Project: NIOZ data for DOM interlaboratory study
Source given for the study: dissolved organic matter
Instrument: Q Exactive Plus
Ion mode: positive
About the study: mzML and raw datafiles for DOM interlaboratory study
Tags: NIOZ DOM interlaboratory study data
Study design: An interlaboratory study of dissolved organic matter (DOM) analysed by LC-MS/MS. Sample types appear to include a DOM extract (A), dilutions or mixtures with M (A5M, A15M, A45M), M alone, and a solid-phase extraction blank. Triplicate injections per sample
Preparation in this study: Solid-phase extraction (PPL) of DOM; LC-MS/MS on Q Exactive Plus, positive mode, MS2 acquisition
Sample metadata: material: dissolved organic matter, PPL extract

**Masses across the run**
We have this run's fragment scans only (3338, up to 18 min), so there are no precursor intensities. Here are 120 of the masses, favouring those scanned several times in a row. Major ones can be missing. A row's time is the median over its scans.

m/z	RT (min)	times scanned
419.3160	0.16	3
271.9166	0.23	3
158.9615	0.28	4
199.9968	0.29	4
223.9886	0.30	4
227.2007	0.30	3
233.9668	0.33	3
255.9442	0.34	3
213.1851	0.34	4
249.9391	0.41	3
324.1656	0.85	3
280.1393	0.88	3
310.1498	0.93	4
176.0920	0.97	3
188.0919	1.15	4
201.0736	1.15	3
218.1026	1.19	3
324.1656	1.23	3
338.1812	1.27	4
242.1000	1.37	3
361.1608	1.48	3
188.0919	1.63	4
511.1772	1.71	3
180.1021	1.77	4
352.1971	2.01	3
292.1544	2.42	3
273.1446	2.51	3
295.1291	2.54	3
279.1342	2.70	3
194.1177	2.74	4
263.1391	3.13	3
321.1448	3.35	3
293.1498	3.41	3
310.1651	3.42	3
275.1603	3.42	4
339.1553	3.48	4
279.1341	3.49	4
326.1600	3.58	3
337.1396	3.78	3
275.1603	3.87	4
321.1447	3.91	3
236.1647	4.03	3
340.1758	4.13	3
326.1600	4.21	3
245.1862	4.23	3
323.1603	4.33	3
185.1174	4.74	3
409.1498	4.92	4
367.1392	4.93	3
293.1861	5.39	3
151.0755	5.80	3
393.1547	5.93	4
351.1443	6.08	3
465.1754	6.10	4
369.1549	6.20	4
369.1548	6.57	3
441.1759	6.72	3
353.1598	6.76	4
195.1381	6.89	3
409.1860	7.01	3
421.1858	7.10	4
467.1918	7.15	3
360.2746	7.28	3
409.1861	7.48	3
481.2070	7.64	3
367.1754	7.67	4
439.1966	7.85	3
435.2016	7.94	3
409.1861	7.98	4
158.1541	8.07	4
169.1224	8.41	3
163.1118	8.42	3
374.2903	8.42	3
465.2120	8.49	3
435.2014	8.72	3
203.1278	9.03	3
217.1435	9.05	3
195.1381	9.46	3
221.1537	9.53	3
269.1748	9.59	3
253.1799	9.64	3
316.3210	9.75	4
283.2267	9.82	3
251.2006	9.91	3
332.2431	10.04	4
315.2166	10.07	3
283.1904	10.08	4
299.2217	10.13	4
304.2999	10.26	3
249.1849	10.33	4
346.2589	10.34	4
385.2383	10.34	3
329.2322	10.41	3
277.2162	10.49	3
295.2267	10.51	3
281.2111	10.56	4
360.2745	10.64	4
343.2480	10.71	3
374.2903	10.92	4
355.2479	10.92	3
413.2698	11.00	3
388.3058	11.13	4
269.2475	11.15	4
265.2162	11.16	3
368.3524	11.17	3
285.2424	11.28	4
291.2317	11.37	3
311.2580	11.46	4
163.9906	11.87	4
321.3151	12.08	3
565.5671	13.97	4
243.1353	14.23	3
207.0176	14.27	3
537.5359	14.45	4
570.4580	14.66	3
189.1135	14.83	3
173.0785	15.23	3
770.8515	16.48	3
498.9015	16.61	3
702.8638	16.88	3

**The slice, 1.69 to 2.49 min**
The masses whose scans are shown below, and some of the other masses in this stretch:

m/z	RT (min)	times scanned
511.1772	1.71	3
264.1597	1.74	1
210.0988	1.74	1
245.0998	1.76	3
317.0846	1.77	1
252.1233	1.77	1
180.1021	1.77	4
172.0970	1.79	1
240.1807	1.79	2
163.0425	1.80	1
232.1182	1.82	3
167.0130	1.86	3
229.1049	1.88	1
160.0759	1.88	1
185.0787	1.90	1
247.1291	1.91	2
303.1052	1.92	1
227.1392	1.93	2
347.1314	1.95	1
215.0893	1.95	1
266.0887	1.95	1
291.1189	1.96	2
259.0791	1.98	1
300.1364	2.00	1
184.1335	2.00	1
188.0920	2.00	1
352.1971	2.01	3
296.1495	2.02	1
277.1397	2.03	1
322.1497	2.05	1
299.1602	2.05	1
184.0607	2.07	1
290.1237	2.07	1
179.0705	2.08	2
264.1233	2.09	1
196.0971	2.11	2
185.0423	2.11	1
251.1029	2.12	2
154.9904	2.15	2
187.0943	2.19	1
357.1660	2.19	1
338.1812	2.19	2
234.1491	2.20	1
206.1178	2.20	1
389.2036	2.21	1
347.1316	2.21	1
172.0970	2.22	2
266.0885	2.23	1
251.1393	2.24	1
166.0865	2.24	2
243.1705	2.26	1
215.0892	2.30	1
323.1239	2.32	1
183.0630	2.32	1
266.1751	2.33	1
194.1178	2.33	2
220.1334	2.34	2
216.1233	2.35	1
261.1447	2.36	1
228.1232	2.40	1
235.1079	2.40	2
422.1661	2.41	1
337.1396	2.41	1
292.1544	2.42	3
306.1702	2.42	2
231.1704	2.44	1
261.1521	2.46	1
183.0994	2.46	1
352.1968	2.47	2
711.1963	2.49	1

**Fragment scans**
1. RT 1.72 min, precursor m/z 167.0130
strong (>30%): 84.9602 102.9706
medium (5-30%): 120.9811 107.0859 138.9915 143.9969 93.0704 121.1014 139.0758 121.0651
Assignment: Reads as calcium adduct ion (CaC5H7N2O2+). Estimated probability 0.54.

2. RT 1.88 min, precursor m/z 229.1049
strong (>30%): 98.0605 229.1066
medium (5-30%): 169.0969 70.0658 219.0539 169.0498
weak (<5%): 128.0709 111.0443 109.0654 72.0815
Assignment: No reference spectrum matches. Formula: undetermined. Low-mass fragments fit 169.0498 C8H9O4+, 98.0605 C5H8NO+, 70.0658 C4H8N+.

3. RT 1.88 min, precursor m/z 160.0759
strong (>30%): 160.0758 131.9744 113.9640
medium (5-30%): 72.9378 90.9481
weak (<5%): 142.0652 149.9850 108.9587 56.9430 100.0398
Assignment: Best ion formula, uncertain: C10H10NO+. The call may need more than this one scan.

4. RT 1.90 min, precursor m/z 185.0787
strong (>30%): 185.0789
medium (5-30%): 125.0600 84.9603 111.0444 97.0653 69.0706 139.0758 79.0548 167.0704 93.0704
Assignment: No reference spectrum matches. Formula: undetermined. Low-mass fragments fit 111.0444 C6H7O2+, 69.0706 C5H9+.

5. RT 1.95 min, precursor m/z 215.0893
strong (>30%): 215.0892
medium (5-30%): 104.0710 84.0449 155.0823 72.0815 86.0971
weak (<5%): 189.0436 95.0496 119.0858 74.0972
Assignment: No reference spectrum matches. Formula: undetermined. Low-mass fragments fit 155.0823 C7H11N2O2+, 104.0710 C4H10NO2+, 84.0449 C4H6NO+, 72.0815 C4H10N+. Often a marker: 84.0449 (glutamate or glutamine fragment); isomers are possible.

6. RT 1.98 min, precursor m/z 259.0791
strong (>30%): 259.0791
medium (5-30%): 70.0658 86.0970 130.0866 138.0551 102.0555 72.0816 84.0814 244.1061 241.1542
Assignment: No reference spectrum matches. Formula: undetermined. Low-mass fragments fit 138.0551 C7H8NO2+, 102.0555 C4H8NO2+, 84.0814 C5H10N+, 70.0658 C4H8N+. Often a marker: 84.0814 (lysine or pipecolate immonium), 70.0658 (proline immonium); isomers are possible.

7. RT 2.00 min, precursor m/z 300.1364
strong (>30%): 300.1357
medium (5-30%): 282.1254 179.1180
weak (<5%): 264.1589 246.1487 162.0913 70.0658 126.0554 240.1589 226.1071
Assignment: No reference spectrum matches. Formula: undetermined. Neutral losses: H2O to 282.1254. Low-mass fragments fit 126.0554 C6H8NO2+, 70.0658 C4H8N+.

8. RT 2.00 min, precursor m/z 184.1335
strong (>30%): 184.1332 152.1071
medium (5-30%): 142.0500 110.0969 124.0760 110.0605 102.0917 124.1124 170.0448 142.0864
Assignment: Likely formula C10H17NO2 ([M+H]+, ion C10H18NO2+). Estimated probability 0.84.
Peak assignments:
102.0917 C5H12NO+ loss of C5H6O
110.0605 C6H8NO+ loss of C4H10O
110.0969 C7H12N+ loss of C3H6O2
124.0760 C7H10NO+ loss of C3H8O
124.1124 C8H14N+ loss of C2H4O2
142.0864 C7H12NO2+ loss of C3H6
152.1071 C9H14NO+ loss of CH4O
184.1332 C10H18NO2+ precursor

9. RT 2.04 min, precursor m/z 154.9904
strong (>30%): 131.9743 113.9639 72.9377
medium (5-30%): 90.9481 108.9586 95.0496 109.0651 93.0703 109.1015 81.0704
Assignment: Likely inorganic or metal-containing ion. Estimated probability 0.80.

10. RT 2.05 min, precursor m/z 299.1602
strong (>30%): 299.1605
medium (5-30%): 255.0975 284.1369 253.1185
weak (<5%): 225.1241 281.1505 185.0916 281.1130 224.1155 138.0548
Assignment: Likely formula C14H22N2O5 ([M+H]+, ion C14H23N2O5+). Estimated probability 0.92.
Peak assignments:
138.0548 C7H8NO2+
224.1155 C11H16N2O3+•
225.1241 C11H17N2O3+ loss of C3H6O2
253.1185 C12H17N2O4+ loss of C2H6O
255.0975 C11H15N2O5+ loss of C3H8
281.1505 C14H21N2O4+ loss of H2O
284.1369 C13H20N2O5+•
299.1605 C14H23N2O5+ precursor

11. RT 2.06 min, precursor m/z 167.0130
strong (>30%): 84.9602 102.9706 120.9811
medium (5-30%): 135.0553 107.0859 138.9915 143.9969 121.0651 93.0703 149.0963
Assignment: Reads as calcium adduct ion (CaC5H7N2O2+). Estimated probability 0.50.

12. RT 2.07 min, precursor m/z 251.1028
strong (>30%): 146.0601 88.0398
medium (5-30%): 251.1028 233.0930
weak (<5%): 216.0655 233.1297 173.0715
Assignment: Likely formula C12H14N2O4 ([M+H]+, ion C12H15N2O4+). Estimated probability 0.80.
Peak assignments:
88.0398 C3H6NO2+
146.0601 C9H8NO+
233.0930 C12H13N2O3+ loss of H2O
251.1028 C12H15N2O4+ precursor
Chance of each structure for C12H14N2O4 [M+H]+:
COC(=O)C(N)CC1(O)C(=O)Nc2ccccc21 (in silico), p=0.10
other, p=0.90

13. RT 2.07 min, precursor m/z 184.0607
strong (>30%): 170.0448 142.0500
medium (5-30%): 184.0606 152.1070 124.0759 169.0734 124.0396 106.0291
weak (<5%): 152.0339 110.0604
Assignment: Likely formula C8H9NO4 ([M+H]+, ion C8H10NO4+). Estimated probability 0.98.
Peak assignments:
106.0291 C6H4NO+ loss of C2H6O3
110.0604 C6H8NO+ loss of C2H2O3
124.0396 C6H6NO2+ loss of C2H4O2
142.0500 C6H8NO3+ loss of C2H2O
152.0339 C7H6NO3+ loss of CH4O
170.0448 C7H8NO4+ loss of CH2
184.0606 C8H10NO4+ precursor
Chance of each structure for C8H9NO4 [M+H]+:
methyl 5-(dihydroxymethyl)pyridine-2-carboxylate, COC(=O)c1ccc(C(O)O)cn1, p=0.16
other, p=0.84

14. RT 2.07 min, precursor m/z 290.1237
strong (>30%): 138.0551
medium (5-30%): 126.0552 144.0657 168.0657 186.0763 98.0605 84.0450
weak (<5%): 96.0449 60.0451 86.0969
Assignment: Ion formula C12H20NO7+; adduct and structure open. Estimated probability 1.00.
Peak assignments:
84.0450 C4H6NO+
96.0449 C5H6NO+
98.0605 C5H8NO+
126.0552 C6H8NO2+
138.0551 C7H8NO2+
144.0657 C6H10NO3+
168.0657 C8H10NO3+
186.0763 C8H12NO4+

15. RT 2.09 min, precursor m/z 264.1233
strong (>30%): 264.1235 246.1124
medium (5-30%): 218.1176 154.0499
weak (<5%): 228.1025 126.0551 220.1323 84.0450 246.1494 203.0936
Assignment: Ion formula C14H18NO4+; adduct and structure open. Estimated probability 1.00.
Peak assignments:
84.0450 C4H6NO+
126.0551 C6H8NO2+
154.0499 C7H8NO3+
218.1176 C13H16NO2+ loss of CH2O2
228.1025 C14H14NO2+ loss of 2 H2O
246.1124 C14H16NO3+ loss of H2O
264.1235 C14H18NO4+ precursor

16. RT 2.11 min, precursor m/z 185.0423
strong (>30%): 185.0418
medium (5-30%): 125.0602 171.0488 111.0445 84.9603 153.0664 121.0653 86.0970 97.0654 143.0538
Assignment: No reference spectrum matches. Formula: undetermined.

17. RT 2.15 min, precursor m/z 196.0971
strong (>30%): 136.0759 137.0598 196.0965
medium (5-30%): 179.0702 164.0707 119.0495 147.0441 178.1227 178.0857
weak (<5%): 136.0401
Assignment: Level 3: C10H13NO3 | [M+H]+ | Tyrosine methyl ester or isomer | COC(=O)C(N)Cc1ccc(O)cc1.
Peak assignments:
119.0495 C8H7O+ loss of C2H7NO2
136.0759 C8H10NO+ loss of C2H4O2
137.0598 C8H9O2+ loss of C2H5NO
147.0441 C9H7O2+
179.0702 C10H11O3+ loss of NH3
196.0965 C10H14NO3+ precursor

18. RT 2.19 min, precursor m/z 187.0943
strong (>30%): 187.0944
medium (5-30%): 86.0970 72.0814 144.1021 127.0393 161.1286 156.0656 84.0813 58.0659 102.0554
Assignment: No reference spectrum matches. Formula: undetermined. Low-mass fragments fit 156.0656 C7H10NO3+, 127.0393 C6H7O3+, 84.0813 C5H10N+. Often a marker: 84.0813 (lysine or pipecolate immonium); isomers are possible.

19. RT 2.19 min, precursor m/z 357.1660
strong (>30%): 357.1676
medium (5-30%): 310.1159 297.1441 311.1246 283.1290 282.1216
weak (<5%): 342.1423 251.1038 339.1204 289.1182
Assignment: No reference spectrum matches. Formula: undetermined. Neutral losses: C2H6O to 311.1246.

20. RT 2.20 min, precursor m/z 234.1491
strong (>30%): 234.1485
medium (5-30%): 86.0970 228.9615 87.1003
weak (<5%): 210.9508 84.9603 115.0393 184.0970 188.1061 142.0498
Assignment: Ion formula C14H20NO2+; adduct and structure open.

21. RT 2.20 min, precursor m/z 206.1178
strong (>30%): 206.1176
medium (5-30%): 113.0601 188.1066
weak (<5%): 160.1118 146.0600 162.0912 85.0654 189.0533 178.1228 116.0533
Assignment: Ion formula C12H16NO2+; adduct and structure open. Estimated probability 0.97.
Peak assignments:
85.0654 C5H9O+
113.0601 C6H9O2+ loss of C6H7N
146.0600 C9H8NO+ loss of C3H8O
160.1118 C11H14N+ loss of CH2O2
162.0912 C10H12NO+ loss of C2H4O
178.1228 C11H16NO+ loss of CO
188.1066 C12H14NO+ loss of H2O
206.1176 C12H16NO2+ precursor

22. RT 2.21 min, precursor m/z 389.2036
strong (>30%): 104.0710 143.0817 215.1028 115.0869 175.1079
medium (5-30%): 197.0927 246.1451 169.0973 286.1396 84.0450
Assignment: Likely formula C16H28N4O7 ([M+H]+, ion C16H29N4O7+). Estimated probability 0.91.
Peak assignments:
84.0450 C4H6NO+
104.0710 C4H10NO2+
115.0869 C5H11N2O+
143.0817 C6H11N2O2+
169.0973 C8H13N2O2+
175.1079 C7H15N2O3+
197.0927 C9H13N2O3+
215.1028 C9H15N2O4+
246.1451 C10H20N3O4+

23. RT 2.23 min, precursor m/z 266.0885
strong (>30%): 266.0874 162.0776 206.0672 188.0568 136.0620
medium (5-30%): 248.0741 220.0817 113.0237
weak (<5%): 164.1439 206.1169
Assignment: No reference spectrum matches. Formula: undetermined. Neutral losses: C2H4O2 to 206.0672. Low-mass fragments fit 162.0776 C7H8N5+, 136.0620 C5H6N5+, 113.0237 C5H5O3+. Often a marker: 136.0620 (protonated adenine); isomers are possible.

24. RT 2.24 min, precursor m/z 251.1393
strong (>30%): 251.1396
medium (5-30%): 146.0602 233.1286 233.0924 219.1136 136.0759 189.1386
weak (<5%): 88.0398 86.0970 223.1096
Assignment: Best ion formula, uncertain: C13H19N2O3+. Estimated probability 0.89.
Peak assignments:
86.0970 C5H12N+
88.0398 C3H6NO2+
136.0759 C8H10NO+
146.0602 C9H8NO+
189.1386 C12H17N2+ loss of CH2O3
219.1136 C12H15N2O2+ loss of CH4O
233.1286 C13H17N2O2+ loss of H2O
251.1396 C13H19N2O3+ precursor
Chance of each structure for C13H18N2O3 [M+H]+:
Heptabarb, CCC1(C2=CCCCCC2)C(=O)NC(=O)NC1=O, p=0.24
Hydroxyfungerin B, COC(=O)C=Cc1c(CC=C(C)CO)ncn1C, p=0.05
Hydroxyfungerin A, COC(=O)C=Cc1ncn(C)c1CC=C(C)CO, p=0.04
other, p=0.67

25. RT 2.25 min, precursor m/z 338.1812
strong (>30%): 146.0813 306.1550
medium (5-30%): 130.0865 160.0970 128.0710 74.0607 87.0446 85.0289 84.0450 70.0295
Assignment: Likely formula C14H27NO8 ([M+H]+, ion C14H28NO8+). Estimated probability 0.95.
Peak assignments:
70.0295 C3H4NO+
74.0607 C3H8NO+
84.0450 C4H6NO+
85.0289 C4H5O2+
87.0446 C4H7O2+
128.0710 C6H10NO2+
130.0865 C6H12NO2+
146.0813 C6H12NO3+
160.0970 C7H14NO3+
306.1550 C13H24NO7+ loss of CH4O

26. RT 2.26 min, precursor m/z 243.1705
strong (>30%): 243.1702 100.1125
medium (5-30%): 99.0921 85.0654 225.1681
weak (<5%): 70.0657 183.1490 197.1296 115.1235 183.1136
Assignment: Likely formula C12H22N2O3 ([M+H]+, ion C12H23N2O3+). Estimated probability 0.96. Likely class: Carboxylic acids and derivatives.
Peak assignments:
70.0657 C4H8N+
85.0654 C5H9O+
99.0921 C5H11N2+
100.1125 C6H14N+
115.1235 C6H15N2+
183.1136 C9H15N2O2+ loss of C3H8O
183.1490 C10H19N2O+ loss of C2H4O2
197.1296 C10H17N2O2+ loss of C2H6O
243.1702 C12H23N2O3+ precursor

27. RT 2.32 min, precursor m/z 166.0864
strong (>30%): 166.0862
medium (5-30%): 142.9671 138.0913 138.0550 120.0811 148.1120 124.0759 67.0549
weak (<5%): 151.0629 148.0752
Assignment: Ion formula C9H12NO2+; adduct and structure open. Estimated probability 1.00.
Peak assignments:
67.0549 C5H7+ loss of C4H5NO2
120.0811 C8H10N+ loss of CH2O2
124.0759 C7H10NO+ loss of C2H2O
138.0550 C7H8NO2+ loss of C2H4
138.0913 C8H12NO+ loss of CO
148.0752 C9H10NO+ loss of H2O
151.0629 C8H9NO2+•
166.0862 C9H12NO2+ precursor

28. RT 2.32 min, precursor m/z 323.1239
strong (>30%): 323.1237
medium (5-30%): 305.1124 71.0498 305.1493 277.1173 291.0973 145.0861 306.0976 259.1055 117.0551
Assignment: Best ion formula, uncertain: C15H19N2O6+. Estimated probability 0.55.
Peak assignments:
71.0498 C4H7O+
117.0551 C5H9O3+
145.0861 C7H13O3+
259.1055 C11H17NO6+•
306.0976 C15H16NO6+ loss of NH3
323.1237 C15H19N2O6+ precursor

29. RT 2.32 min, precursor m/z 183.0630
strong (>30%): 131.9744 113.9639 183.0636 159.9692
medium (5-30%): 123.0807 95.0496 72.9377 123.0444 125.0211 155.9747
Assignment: Best ion formula, uncertain: C7H12NaO4+. Much of the strong signal is not assigned to this ion.

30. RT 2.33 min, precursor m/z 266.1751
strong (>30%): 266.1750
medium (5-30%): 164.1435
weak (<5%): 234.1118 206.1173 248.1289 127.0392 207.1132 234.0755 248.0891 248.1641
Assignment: Ion formula C15H24NO3+; adduct and structure open. This scan alone may not settle the call.

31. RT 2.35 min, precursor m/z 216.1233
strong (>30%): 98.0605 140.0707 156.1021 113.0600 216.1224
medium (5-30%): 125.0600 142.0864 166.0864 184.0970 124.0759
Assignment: Ion formula C10H18NO4+; adduct and structure open. Estimated probability 1.00.
Peak assignments:
98.0605 C5H8NO+
113.0600 C6H9O2+
124.0759 C7H10NO+ loss of C3H8O3
125.0600 C7H9O2+ loss of C3H9NO2
140.0707 C7H10NO2+ loss of C3H8O2
142.0864 C7H12NO2+ loss of C3H6O2
156.1021 C8H14NO2+ loss of C2H4O2
166.0864 C9H12NO2+
184.0970 C9H14NO3+ loss of CH4O
216.1224 C10H18NO4+ precursor

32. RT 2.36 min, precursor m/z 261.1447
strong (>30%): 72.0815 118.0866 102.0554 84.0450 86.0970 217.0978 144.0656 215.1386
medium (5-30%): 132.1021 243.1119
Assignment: Likely formula C11H20N2O5 ([M+H]+, ion C11H21N2O5+). Estimated probability 0.96.
Peak assignments:
72.0815 C4H10N+
84.0450 C4H6NO+
86.0970 C5H12N+
102.0554 C4H8NO2+
118.0866 C5H12NO2+
132.1021 C6H14NO2+
144.0656 C6H10NO3+

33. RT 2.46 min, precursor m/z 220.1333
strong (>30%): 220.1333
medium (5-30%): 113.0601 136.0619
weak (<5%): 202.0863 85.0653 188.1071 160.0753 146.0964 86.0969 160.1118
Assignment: Likely formula C13H17NO2 ([M+H]+, ion C13H18NO2+). Estimated probability 0.82.
Peak assignments:
85.0653 C5H9O+
86.0969 C5H12N+
113.0601 C6H9O2+
146.0964 C10H12N+ loss of C3H6O2
160.0753 C10H10NO+ loss of C3H8O
160.1118 C11H14N+ loss of C2H4O2
188.1071 C12H14NO+ loss of CH4O
220.1333 C13H18NO2+ precursor

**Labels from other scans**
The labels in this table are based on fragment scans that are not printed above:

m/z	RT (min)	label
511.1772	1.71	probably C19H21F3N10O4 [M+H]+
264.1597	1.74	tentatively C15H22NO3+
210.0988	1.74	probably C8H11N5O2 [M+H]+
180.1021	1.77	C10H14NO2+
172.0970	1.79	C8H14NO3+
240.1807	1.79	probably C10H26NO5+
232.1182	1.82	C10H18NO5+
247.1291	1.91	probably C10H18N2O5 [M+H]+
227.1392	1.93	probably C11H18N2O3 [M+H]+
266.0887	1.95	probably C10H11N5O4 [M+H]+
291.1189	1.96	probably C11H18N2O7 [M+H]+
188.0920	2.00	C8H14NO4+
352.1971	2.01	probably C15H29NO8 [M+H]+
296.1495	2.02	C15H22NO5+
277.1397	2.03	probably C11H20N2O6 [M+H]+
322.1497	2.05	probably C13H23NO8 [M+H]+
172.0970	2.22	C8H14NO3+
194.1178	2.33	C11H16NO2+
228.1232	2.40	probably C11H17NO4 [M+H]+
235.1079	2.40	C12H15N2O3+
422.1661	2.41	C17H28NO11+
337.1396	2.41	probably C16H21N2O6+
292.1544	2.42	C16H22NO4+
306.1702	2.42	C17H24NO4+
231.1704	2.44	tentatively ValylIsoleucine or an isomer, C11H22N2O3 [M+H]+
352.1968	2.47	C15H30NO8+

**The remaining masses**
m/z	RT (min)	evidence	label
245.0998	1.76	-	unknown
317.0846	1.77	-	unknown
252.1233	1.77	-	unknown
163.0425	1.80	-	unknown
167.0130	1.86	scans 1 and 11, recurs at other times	probably a calcium adduct ion (perhaps background, or a peak's tail)
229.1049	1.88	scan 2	unknown
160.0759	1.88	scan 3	tentatively C10H10NO+
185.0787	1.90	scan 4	unknown
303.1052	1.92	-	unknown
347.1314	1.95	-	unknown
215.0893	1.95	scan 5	unknown
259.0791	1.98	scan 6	unknown
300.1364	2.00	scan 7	unknown
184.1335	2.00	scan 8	probably C10H17NO2 [M+H]+
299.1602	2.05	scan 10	probably C14H22N2O5 [M+H]+
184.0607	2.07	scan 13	probably C8H9NO4 [M+H]+
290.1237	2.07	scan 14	C12H20NO7+
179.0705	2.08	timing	probably [M+H-NH3]+ of the molecule that gives 196.0971 (tentatively Tyrosine methyl ester or an isomer)
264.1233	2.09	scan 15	C14H18NO4+
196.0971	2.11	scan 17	tentatively Tyrosine methyl ester or an isomer, C10H13NO3 [M+H]+
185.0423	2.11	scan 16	unknown
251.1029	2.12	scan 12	probably C12H14N2O4 [M+H]+
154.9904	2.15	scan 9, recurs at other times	probably an inorganic or metal-containing ion (perhaps background, or a peak's tail)
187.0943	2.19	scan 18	unknown
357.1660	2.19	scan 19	unknown
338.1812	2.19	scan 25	probably C14H27NO8 [M+H]+
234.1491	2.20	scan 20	probably C14H20NO2+
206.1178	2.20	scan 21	C12H16NO2+
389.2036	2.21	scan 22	probably C16H28N4O7 [M+H]+
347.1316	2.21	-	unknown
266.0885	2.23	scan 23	unknown
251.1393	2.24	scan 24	tentatively C13H19N2O3+
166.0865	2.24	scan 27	C9H12NO2+
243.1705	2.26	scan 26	probably C12H22N2O3 [M+H]+
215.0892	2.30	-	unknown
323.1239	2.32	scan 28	tentatively C15H19N2O6+
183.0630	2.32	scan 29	tentatively C7H12NaO4+ (the spectrum may be mixed)
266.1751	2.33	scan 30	probably C15H24NO3+
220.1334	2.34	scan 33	probably C13H17NO2 [M+H]+
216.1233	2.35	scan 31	C10H18NO4+
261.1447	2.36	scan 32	probably C11H20N2O5 [M+H]+
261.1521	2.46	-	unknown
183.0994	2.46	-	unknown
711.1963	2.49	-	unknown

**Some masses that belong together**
- At 2.11 min, 2 masses probably come from one molecule, tentatively Tyrosine methyl ester or an isomer (C10H13NO3): 196.0971 [M+H]+ and 179.0705 [M+H-NH3]+.